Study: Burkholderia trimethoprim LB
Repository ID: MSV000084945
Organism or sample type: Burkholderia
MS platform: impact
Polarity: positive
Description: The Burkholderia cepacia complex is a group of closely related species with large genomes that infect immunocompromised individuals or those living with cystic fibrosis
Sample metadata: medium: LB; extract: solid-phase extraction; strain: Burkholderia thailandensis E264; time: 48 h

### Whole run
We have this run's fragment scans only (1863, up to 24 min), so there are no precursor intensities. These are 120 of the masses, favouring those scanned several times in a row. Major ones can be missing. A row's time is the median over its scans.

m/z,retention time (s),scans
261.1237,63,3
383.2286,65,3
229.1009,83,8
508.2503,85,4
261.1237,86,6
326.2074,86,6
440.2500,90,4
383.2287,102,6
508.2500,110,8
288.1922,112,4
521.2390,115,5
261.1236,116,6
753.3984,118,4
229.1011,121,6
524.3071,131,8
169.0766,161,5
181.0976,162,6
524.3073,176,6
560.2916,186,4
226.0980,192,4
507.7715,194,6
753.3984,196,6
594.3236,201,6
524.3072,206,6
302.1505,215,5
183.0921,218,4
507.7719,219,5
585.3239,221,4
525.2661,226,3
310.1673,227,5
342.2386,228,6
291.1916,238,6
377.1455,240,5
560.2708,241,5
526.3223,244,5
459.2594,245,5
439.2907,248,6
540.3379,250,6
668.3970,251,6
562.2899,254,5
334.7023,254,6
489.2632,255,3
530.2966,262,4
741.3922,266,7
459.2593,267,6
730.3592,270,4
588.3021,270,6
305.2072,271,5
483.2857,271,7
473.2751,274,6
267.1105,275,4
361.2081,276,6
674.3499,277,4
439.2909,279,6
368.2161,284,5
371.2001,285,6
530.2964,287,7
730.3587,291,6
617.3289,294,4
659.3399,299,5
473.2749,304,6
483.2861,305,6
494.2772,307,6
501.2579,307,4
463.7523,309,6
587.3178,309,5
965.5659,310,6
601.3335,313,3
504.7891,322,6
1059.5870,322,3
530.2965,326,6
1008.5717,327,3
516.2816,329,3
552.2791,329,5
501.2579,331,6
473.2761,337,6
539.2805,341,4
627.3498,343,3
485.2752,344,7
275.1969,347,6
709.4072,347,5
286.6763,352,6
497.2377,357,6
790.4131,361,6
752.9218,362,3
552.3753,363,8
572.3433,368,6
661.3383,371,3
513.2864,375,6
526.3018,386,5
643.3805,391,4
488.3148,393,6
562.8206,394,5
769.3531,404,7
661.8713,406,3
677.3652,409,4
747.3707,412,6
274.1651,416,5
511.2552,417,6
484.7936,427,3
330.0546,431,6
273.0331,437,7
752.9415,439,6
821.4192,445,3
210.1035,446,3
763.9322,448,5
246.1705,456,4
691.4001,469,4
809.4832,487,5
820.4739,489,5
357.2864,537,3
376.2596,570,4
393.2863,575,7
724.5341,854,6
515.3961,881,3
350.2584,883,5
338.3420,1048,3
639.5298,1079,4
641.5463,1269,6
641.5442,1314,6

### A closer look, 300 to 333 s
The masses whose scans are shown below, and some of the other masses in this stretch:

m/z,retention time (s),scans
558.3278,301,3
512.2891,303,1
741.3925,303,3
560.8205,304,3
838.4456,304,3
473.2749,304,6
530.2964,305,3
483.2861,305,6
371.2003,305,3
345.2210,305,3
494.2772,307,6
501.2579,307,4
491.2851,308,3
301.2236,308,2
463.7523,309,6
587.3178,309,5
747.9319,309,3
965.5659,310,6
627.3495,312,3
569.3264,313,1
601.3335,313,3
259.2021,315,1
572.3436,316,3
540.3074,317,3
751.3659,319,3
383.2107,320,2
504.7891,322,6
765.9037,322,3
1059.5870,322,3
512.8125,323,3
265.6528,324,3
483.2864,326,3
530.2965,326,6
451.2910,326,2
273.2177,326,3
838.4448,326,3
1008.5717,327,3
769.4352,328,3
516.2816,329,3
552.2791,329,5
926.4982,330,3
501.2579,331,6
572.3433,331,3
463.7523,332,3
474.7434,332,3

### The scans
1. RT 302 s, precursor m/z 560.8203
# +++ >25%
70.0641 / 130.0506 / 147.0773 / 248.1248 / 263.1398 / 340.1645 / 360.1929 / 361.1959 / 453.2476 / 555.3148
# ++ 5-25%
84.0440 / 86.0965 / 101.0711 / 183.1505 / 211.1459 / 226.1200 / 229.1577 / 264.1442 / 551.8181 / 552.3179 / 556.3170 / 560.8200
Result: Fragments with one fitting formula: 130.0506 C5H8NO3+, 101.0711 C4H9N2O+, 86.0965 C5H12N+, 84.0440 C4H6NO+. Often a marker: 86.0965 (leucine or isoleucine immonium), 84.0440 (glutamate or glutamine fragment); isomers are possible. No formula scored well. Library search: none.

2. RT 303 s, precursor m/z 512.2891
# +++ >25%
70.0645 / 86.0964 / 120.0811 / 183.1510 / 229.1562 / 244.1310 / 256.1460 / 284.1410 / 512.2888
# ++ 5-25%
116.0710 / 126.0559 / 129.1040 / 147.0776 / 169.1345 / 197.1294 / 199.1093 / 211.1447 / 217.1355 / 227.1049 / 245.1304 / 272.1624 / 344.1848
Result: Ion C27H38N5O5+, likely [M+H]+ of C27H37N5O5; structure open. Estimated probability 0.80.
Annotated peaks:
  512.2888: C27H38N5O5+ (precursor)
  344.1848: C18H24N4O3+•
  284.1410: C16H18N3O2+
  272.1624: C12H22N3O4+
  256.1460: C15H18N3O+
  245.1304: C14H17N2O2+
  244.1310: C10H18N3O4+
  229.1562: C11H21N2O3+
  217.1355: C13H17N2O+
  211.1447: C11H19N2O2+
  199.1093: C9H15N2O3+
  197.1294: C10H17N2O2+
  169.1345: C9H17N2O+
  147.0776: C5H11N2O3+
  126.0559: C6H8NO2+
  116.0710: C5H10NO2+
  86.0964: C5H12N+
  70.0645: C4H8N+

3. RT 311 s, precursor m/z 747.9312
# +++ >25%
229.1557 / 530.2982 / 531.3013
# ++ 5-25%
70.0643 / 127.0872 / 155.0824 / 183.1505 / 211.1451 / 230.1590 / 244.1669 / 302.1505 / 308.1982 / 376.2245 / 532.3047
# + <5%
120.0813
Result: Fragments with one fitting formula: 155.0824 C7H11N2O2+, 127.0872 C6H11N2O+. No formula scored well. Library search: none.

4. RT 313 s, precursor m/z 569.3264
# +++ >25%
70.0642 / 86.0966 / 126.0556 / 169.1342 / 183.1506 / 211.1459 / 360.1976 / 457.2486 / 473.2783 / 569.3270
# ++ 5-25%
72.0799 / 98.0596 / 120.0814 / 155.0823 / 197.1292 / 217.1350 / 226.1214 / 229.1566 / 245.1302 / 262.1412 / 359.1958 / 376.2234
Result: Fragments with one fitting formula: 169.1342 C9H17N2O+, 155.0823 C7H11N2O2+, 126.0556 C6H8NO2+, 86.0966 C5H12N+. Often a marker: 86.0966 (leucine or isoleucine immonium); isomers are possible. No formula scored well. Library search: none.

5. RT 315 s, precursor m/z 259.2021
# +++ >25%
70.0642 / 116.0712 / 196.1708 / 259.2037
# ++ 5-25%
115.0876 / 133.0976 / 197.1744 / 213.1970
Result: Ion C13H27N2O3+, likely [M+H]+ of C13H26N2O3; structure open. Estimated probability 0.99.
Possible structures for C13H26N2O3 [M+H]+ (probability):
  2-amino-5-(octanoylamino)pentanoic acid, CCCCCCCC(=O)NCCCC(N)C(=O)O (in silico) (0.14)
  5-amino-2-(octanoylamino)pentanoic acid, CCCCCCCC(=O)NC(CCCN)C(=O)O (0.13)
  not listed (0.73)
Annotated peaks:
  259.2037: C13H27N2O3+ (precursor)
  213.1970: C12H25N2O+ loss of CH2O2
  196.1708: C12H22NO+ loss of CH5NO2
  133.0976: C5H13N2O2+ loss of C8H14O
  116.0712: C5H10NO2+ loss of C8H17NO
  115.0876: C5H11N2O+ loss of C8H16O2

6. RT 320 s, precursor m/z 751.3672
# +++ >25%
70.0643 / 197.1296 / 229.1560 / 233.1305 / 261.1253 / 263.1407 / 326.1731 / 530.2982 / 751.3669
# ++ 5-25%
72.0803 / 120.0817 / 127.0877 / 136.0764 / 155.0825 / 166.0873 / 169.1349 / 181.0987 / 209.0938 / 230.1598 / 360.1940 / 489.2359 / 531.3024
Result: [M+H]+ of C38H50N6O10; a weak lead is CC(C)C(NC(=O)C1CCCN1C(=O)C(N)Cc1ccc(O)cc1)C(=O)NC(CCC(=O)O)C(=O)N1CCCC1C(=O)NC(Cc1ccccc1)C(=O)O or something close to it. Estimated probability 0.51.
Annotated peaks:
  751.3669: C38H51N6O10+ (precursor)
  489.2359: C24H33N4O7+
  360.1940: C19H26N3O4+
  326.1731: C15H24N3O5+
  263.1407: C14H19N2O3+
  261.1253: C14H17N2O3+
  233.1305: C13H17N2O2+
  229.1560: C11H21N2O3+
  209.0938: C10H13N2O3+
  197.1296: C10H17N2O2+
  181.0987: C9H13N2O2+
  169.1349: C9H17N2O+
  166.0873: C9H12NO2+
  155.0825: C7H11N2O2+
  136.0764: C8H10NO+
  127.0877: C6H11N2O+
  72.0803: C4H10N+

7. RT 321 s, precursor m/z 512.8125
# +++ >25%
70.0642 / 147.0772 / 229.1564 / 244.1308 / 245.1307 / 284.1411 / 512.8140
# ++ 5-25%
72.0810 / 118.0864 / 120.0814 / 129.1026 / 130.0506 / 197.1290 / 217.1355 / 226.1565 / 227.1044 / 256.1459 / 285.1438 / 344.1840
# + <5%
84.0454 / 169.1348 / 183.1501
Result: Fragments with one fitting formula: 147.0772 C5H11N2O3+, 130.0506 C5H8NO3+, 118.0864 C5H12NO2+, 72.0810 C4H10N+. No formula scored well. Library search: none.

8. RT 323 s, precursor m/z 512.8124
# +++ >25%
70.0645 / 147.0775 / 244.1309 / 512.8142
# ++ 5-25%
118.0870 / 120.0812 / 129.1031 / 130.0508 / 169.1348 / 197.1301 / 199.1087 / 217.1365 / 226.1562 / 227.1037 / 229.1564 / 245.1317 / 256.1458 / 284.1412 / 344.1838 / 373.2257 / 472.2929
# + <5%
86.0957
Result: Fragments with one fitting formula: 169.1348 C9H17N2O+, 130.0508 C5H8NO3+, 129.1031 C6H13N2O+, 118.0870 C5H12NO2+. No formula scored well. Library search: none.

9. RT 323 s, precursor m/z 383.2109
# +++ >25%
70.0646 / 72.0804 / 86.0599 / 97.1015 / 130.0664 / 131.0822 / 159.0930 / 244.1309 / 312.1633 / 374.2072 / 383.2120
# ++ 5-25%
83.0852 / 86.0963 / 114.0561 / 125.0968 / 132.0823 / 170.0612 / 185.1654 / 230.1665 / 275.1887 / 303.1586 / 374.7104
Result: Fragments with one fitting formula: 131.0822 C5H11N2O2+, 130.0664 C9H8N+, 125.0968 C8H13O+, 114.0561 C5H8NO2+, 97.1015 C7H13+, 86.0963 C5H12N+, 86.0599 C4H8NO+, 83.0852 C6H11+, 72.0804 C4H10N+, 70.0646 C4H8N+. Often a marker: 130.0664 (indole methylene), 86.0963 (leucine or isoleucine immonium), 70.0646 (proline immonium); isomers are possible. No formula scored well. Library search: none.

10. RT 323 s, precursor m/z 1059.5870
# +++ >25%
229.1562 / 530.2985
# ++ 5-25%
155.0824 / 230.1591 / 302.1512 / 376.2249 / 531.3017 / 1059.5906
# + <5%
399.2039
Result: Ion formula C54H79N10O12+; adduct and structure open. Estimated probability 0.98.
Annotated peaks:
  1059.5906: C54H79N10O12+ (precursor)
  302.1512: C16H20N3O3+
  229.1562: C11H21N2O3+
  155.0824: C7H11N2O2+

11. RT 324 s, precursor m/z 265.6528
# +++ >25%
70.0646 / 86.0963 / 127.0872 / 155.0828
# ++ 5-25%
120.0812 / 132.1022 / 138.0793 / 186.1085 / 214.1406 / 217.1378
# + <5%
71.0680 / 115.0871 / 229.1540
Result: No formula scored well. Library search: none.

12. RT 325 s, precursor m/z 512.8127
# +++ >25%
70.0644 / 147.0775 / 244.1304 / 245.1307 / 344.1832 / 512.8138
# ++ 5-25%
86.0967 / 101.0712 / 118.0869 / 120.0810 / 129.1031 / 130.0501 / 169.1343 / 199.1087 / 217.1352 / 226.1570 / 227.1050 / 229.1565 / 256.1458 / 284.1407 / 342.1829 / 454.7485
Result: Fragments with one fitting formula: 169.1343 C9H17N2O+, 130.0501 C5H8NO3+, 129.1031 C6H13N2O+, 118.0869 C5H12NO2+, 101.0712 C4H9N2O+, 86.0967 C5H12N+. No formula scored well. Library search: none.

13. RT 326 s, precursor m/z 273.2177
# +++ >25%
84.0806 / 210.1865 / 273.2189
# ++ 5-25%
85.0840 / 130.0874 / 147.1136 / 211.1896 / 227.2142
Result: Ion C14H29N2O3+, likely [M+H]+ of C14H28N2O3; structure open. Estimated probability 1.00.
Annotated peaks:
  273.2189: C14H29N2O3+ (precursor)
  210.1865: C13H24NO+ loss of CH5NO2
  147.1136: C6H15N2O2+ loss of C8H14O
  130.0874: C6H12NO2+ loss of C8H17NO
  84.0806: C5H10N+ loss of C9H19NO3

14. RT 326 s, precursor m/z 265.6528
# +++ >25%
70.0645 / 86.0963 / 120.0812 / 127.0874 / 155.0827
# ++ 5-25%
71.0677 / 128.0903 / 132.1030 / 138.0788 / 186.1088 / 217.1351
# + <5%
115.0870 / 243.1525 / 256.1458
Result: No formula scored well. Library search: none.

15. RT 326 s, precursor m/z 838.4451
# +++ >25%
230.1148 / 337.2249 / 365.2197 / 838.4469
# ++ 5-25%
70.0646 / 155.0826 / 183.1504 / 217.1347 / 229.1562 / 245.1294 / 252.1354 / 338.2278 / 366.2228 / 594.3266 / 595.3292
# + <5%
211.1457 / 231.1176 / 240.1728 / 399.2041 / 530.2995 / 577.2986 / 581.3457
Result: Ion C41H60N9O10+, likely [M+H]+ of C41H59N9O10; structure open. Estimated probability 0.90. Class: Peptidomimetics.
Possible structures for C41H59N9O10 [M+H]+ (probability):
  CCC(C)C(NC(=O)C1CCCN1C(=O)CNC(=O)C1CCCN1C(=O)C(Cc1ccccc1)NC(=O)C1CCCN1)C(=O)N1CCCC1C(=O)NC(CC(N)=O)C(=O)O (0.43)
  CC(C)CC(NC(=O)C1CCCN1C(=O)CNC(=O)C1CCCN1C(=O)C(Cc1ccccc1)NC(=O)C1CCCN1)C(=O)N1CCCC1C(=O)NC(CC(N)=O)C(=O)O (in silico) (0.03)
  not listed (0.54)
Annotated peaks:
  838.4469: C41H60N9O10+ (precursor)
  252.1354: C12H18N3O3+
  245.1294: C14H17N2O2+
  229.1562: C11H21N2O3+
  217.1347: C13H17N2O+
  211.1457: C11H19N2O2+
  155.0826: C7H11N2O2+
  70.0646: C4H8N+

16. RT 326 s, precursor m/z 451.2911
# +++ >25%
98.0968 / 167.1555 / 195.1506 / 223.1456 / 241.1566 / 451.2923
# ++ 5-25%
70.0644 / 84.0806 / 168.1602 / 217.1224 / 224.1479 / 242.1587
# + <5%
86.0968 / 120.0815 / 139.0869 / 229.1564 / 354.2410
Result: Tentative composition C23H39N4O5+. Estimated probability 0.51.
Annotated peaks:
  451.2923: C23H39N4O5+ (precursor)
  354.2410: C18H32N3O4+ loss of C5H7NO
  241.1566: C12H21N2O3+
  229.1564: C11H21N2O3+
  223.1456: C12H19N2O2+
  217.1224: C14H17O2+
  195.1506: C11H19N2O+
  167.1555: C10H19N2+
  139.0869: C7H11N2O+
  98.0968: C6H12N+
  86.0968: C5H12N+
  84.0806: C5H10N+

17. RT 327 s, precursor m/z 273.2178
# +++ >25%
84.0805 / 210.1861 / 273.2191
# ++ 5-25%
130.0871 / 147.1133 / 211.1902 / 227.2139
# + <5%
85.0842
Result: Ion C14H29N2O3+, likely [M+H]+ of C14H28N2O3; structure open. Estimated probability 1.00.
Annotated peaks:
  273.2191: C14H29N2O3+ (precursor)
  227.2139: C13H27N2O+ loss of CH2O2
  210.1861: C13H24NO+ loss of CH5NO2
  147.1133: C6H15N2O2+ loss of C8H14O
  130.0871: C6H12NO2+ loss of C8H17NO
  84.0805: C5H10N+ loss of C9H19NO3

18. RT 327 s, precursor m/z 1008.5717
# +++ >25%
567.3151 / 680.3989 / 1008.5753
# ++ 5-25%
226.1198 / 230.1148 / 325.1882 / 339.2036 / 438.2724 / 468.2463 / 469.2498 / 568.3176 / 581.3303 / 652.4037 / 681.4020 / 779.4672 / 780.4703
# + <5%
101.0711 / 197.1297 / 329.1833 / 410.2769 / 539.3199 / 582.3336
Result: [M+H]+ of C46H77N11O14; a weak lead is CCC(C)C(NC(=O)C(CCC(=O)O)NC(=O)C(CC(C)C)NC(=O)C(CCC(N)=O)NC(=O)C1CCCN1C(=O)C(N)C(C)C)C(=O)NC(C(=O)N1CCCC1C(=O)NC(CC(N)=O)C(=O)O)C(C)C or something close to it. Estimated probability 0.51.
Possible structures for C46H77N11O14 [M+H]+ (probability):
  CCC(C)C(NC(=O)C(CCC(=O)O)NC(=O)C(CC(C)C)NC(=O)C(CCC(N)=O)NC(=O)C1CCCN1C(=O)C(N)C(C)C)C(=O)NC(C(=O)N1CCCC1C(=O)NC(CC(N)=O)C(=O)O)C(C)C (0.26)
  not listed (0.74)
Annotated peaks:
  1008.5753: C46H78N11O14+ (precursor)
  226.1198: C10H16N3O3+
  197.1297: C10H17N2O2+
  101.0711: C4H9N2O+

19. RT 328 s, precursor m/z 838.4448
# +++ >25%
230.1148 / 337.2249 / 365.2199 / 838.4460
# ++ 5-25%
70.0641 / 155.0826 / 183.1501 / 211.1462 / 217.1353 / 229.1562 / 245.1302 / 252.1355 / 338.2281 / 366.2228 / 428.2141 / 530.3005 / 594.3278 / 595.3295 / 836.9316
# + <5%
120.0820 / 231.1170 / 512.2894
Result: Ion C41H60N9O10+, likely [M+H]+ of C41H59N9O10; structure open. Estimated probability 0.90. Class: Peptidomimetics.
Possible structures for C41H59N9O10 [M+H]+ (probability):
  CCC(C)C(NC(=O)C1CCCN1C(=O)CNC(=O)C1CCCN1C(=O)C(Cc1ccccc1)NC(=O)C1CCCN1)C(=O)N1CCCC1C(=O)NC(CC(N)=O)C(=O)O (0.43)
  CC(C)CC(NC(=O)C1CCCN1C(=O)CNC(=O)C1CCCN1C(=O)C(Cc1ccccc1)NC(=O)C1CCCN1)C(=O)N1CCCC1C(=O)NC(CC(N)=O)C(=O)O (in silico) (0.03)
  not listed (0.54)
Annotated peaks:
  838.4460: C41H60N9O10+ (precursor)
  252.1355: C12H18N3O3+
  245.1302: C14H17N2O2+
  229.1562: C11H21N2O3+
  217.1353: C13H17N2O+
  155.0826: C7H11N2O2+

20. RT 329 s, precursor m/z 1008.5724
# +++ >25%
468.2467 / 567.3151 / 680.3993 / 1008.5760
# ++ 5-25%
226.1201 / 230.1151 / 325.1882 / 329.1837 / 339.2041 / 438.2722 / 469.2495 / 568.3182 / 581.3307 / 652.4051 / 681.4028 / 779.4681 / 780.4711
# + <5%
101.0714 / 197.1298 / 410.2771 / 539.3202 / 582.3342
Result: [M+H]+ of C46H77N11O14; a weak lead is CCC(C)C(NC(=O)C(CCC(=O)O)NC(=O)C(CC(C)C)NC(=O)C(CCC(N)=O)NC(=O)C1CCCN1C(=O)C(N)C(C)C)C(=O)NC(C(=O)N1CCCC1C(=O)NC(CC(N)=O)C(=O)O)C(C)C or something close to it. Estimated probability 0.51.
Possible structures for C46H77N11O14 [M+H]+ (probability):
  CCC(C)C(NC(=O)C(CCC(=O)O)NC(=O)C(CC(C)C)NC(=O)C(CCC(N)=O)NC(=O)C1CCCN1C(=O)C(N)C(C)C)C(=O)NC(C(=O)N1CCCC1C(=O)NC(CC(N)=O)C(=O)O)C(C)C (0.26)
  not listed (0.74)
Annotated peaks:
  1008.5760: C46H78N11O14+ (precursor)
  226.1201: C10H16N3O3+
  197.1298: C10H17N2O2+
  101.0714: C4H9N2O+

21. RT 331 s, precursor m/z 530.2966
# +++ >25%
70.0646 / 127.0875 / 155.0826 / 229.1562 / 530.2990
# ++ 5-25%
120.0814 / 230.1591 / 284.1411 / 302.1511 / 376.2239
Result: Ion C27H40N5O6+, likely [M+H]+ of C27H39N5O6; structure open. Estimated probability 1.00.
Possible structures for C27H39N5O6 [M+H]+ (probability):
  CCC(C)C(NC(=O)C1CCCN1C(=O)C(Cc1ccccc1)NC(=O)C1CCCN1C(=O)CN)C(=O)O (0.49)
  CC(C)CC(NC(=O)C1CCCN1C(=O)C(Cc1ccccc1)NC(=O)C1CCCN1C(=O)CN)C(=O)O (0.21)
  not listed (0.30)
Annotated peaks:
  530.2990: C27H40N5O6+ (precursor)
  376.2239: C20H30N3O4+ loss of C7H10N2O2
  302.1511: C16H20N3O3+
  284.1411: C16H18N3O2+
  229.1562: C11H21N2O3+
  155.0826: C7H11N2O2+
  127.0875: C6H11N2O+
  70.0646: C4H8N+

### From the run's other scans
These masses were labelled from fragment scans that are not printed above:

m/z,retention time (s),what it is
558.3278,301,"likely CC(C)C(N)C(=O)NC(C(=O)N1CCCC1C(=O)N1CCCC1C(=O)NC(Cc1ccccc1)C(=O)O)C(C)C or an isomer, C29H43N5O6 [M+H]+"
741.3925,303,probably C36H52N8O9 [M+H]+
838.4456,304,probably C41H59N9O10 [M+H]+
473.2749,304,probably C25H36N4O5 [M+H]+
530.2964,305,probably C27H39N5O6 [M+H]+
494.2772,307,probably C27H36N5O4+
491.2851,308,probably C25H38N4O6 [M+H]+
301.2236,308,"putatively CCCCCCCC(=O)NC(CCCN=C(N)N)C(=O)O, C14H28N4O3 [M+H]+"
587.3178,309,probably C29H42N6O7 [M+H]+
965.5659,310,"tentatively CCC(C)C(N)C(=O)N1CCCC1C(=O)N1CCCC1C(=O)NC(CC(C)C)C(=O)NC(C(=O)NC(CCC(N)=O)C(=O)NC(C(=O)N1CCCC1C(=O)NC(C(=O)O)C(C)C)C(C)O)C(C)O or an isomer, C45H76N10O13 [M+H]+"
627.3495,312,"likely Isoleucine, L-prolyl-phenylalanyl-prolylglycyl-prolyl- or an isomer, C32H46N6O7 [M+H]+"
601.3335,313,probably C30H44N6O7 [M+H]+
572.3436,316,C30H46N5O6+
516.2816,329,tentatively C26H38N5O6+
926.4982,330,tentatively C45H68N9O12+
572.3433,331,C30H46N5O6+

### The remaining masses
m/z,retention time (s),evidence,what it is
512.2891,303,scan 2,probably C27H37N5O5 [M+H]+
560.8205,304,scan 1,unknown
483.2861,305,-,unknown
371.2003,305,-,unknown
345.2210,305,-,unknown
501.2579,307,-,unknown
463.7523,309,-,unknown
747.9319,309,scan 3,unknown
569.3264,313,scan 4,unknown
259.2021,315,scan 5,probably C13H26N2O3 [M+H]+
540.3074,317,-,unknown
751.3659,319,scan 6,"tentatively CC(C)C(NC(=O)C1CCCN1C(=O)C(N)Cc1ccc(O)cc1)C(=O)NC(CCC(=O)O)C(=O)N1CCCC1C(=O)NC(Cc1ccccc1)C(=O)O or an isomer, C38H50N6O10 [M+H]+"
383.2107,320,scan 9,unknown
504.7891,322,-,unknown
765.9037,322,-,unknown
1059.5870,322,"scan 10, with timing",probably [2M+H]+ of the molecule that gives 530.2965 (C27H39N5O6)
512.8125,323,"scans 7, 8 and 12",unknown
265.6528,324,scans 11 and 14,unknown
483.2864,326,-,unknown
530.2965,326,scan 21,probably C27H39N5O6 [M+H]+
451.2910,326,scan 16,tentatively C23H39N4O5+
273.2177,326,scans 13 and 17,probably C14H28N2O3 [M+H]+
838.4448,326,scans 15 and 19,probably C41H59N9O10 [M+H]+
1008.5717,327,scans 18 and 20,"tentatively CCC(C)C(NC(=O)C(CCC(=O)O)NC(=O)C(CC(C)C)NC(=O)C(CCC(N)=O)NC(=O)C1CCCN1C(=O)C(N)C(C)C)C(=O)NC(C(=O)N1CCCC1C(=O)NC(CC(N)=O)C(=O)O)C(C)C or an isomer, C46H77N11O14 [M+H]+"
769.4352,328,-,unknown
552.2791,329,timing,probably [M+Na]+ of the molecule that gives 530.2965 (C27H39N5O6)
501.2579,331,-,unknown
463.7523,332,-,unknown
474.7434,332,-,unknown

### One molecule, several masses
- At 326 s, 3 masses probably come from one molecule, C27H39N5O6: 530.2965 [M+H]+, 552.2791 [M+Na]+ and 1059.5870 [2M+H]+.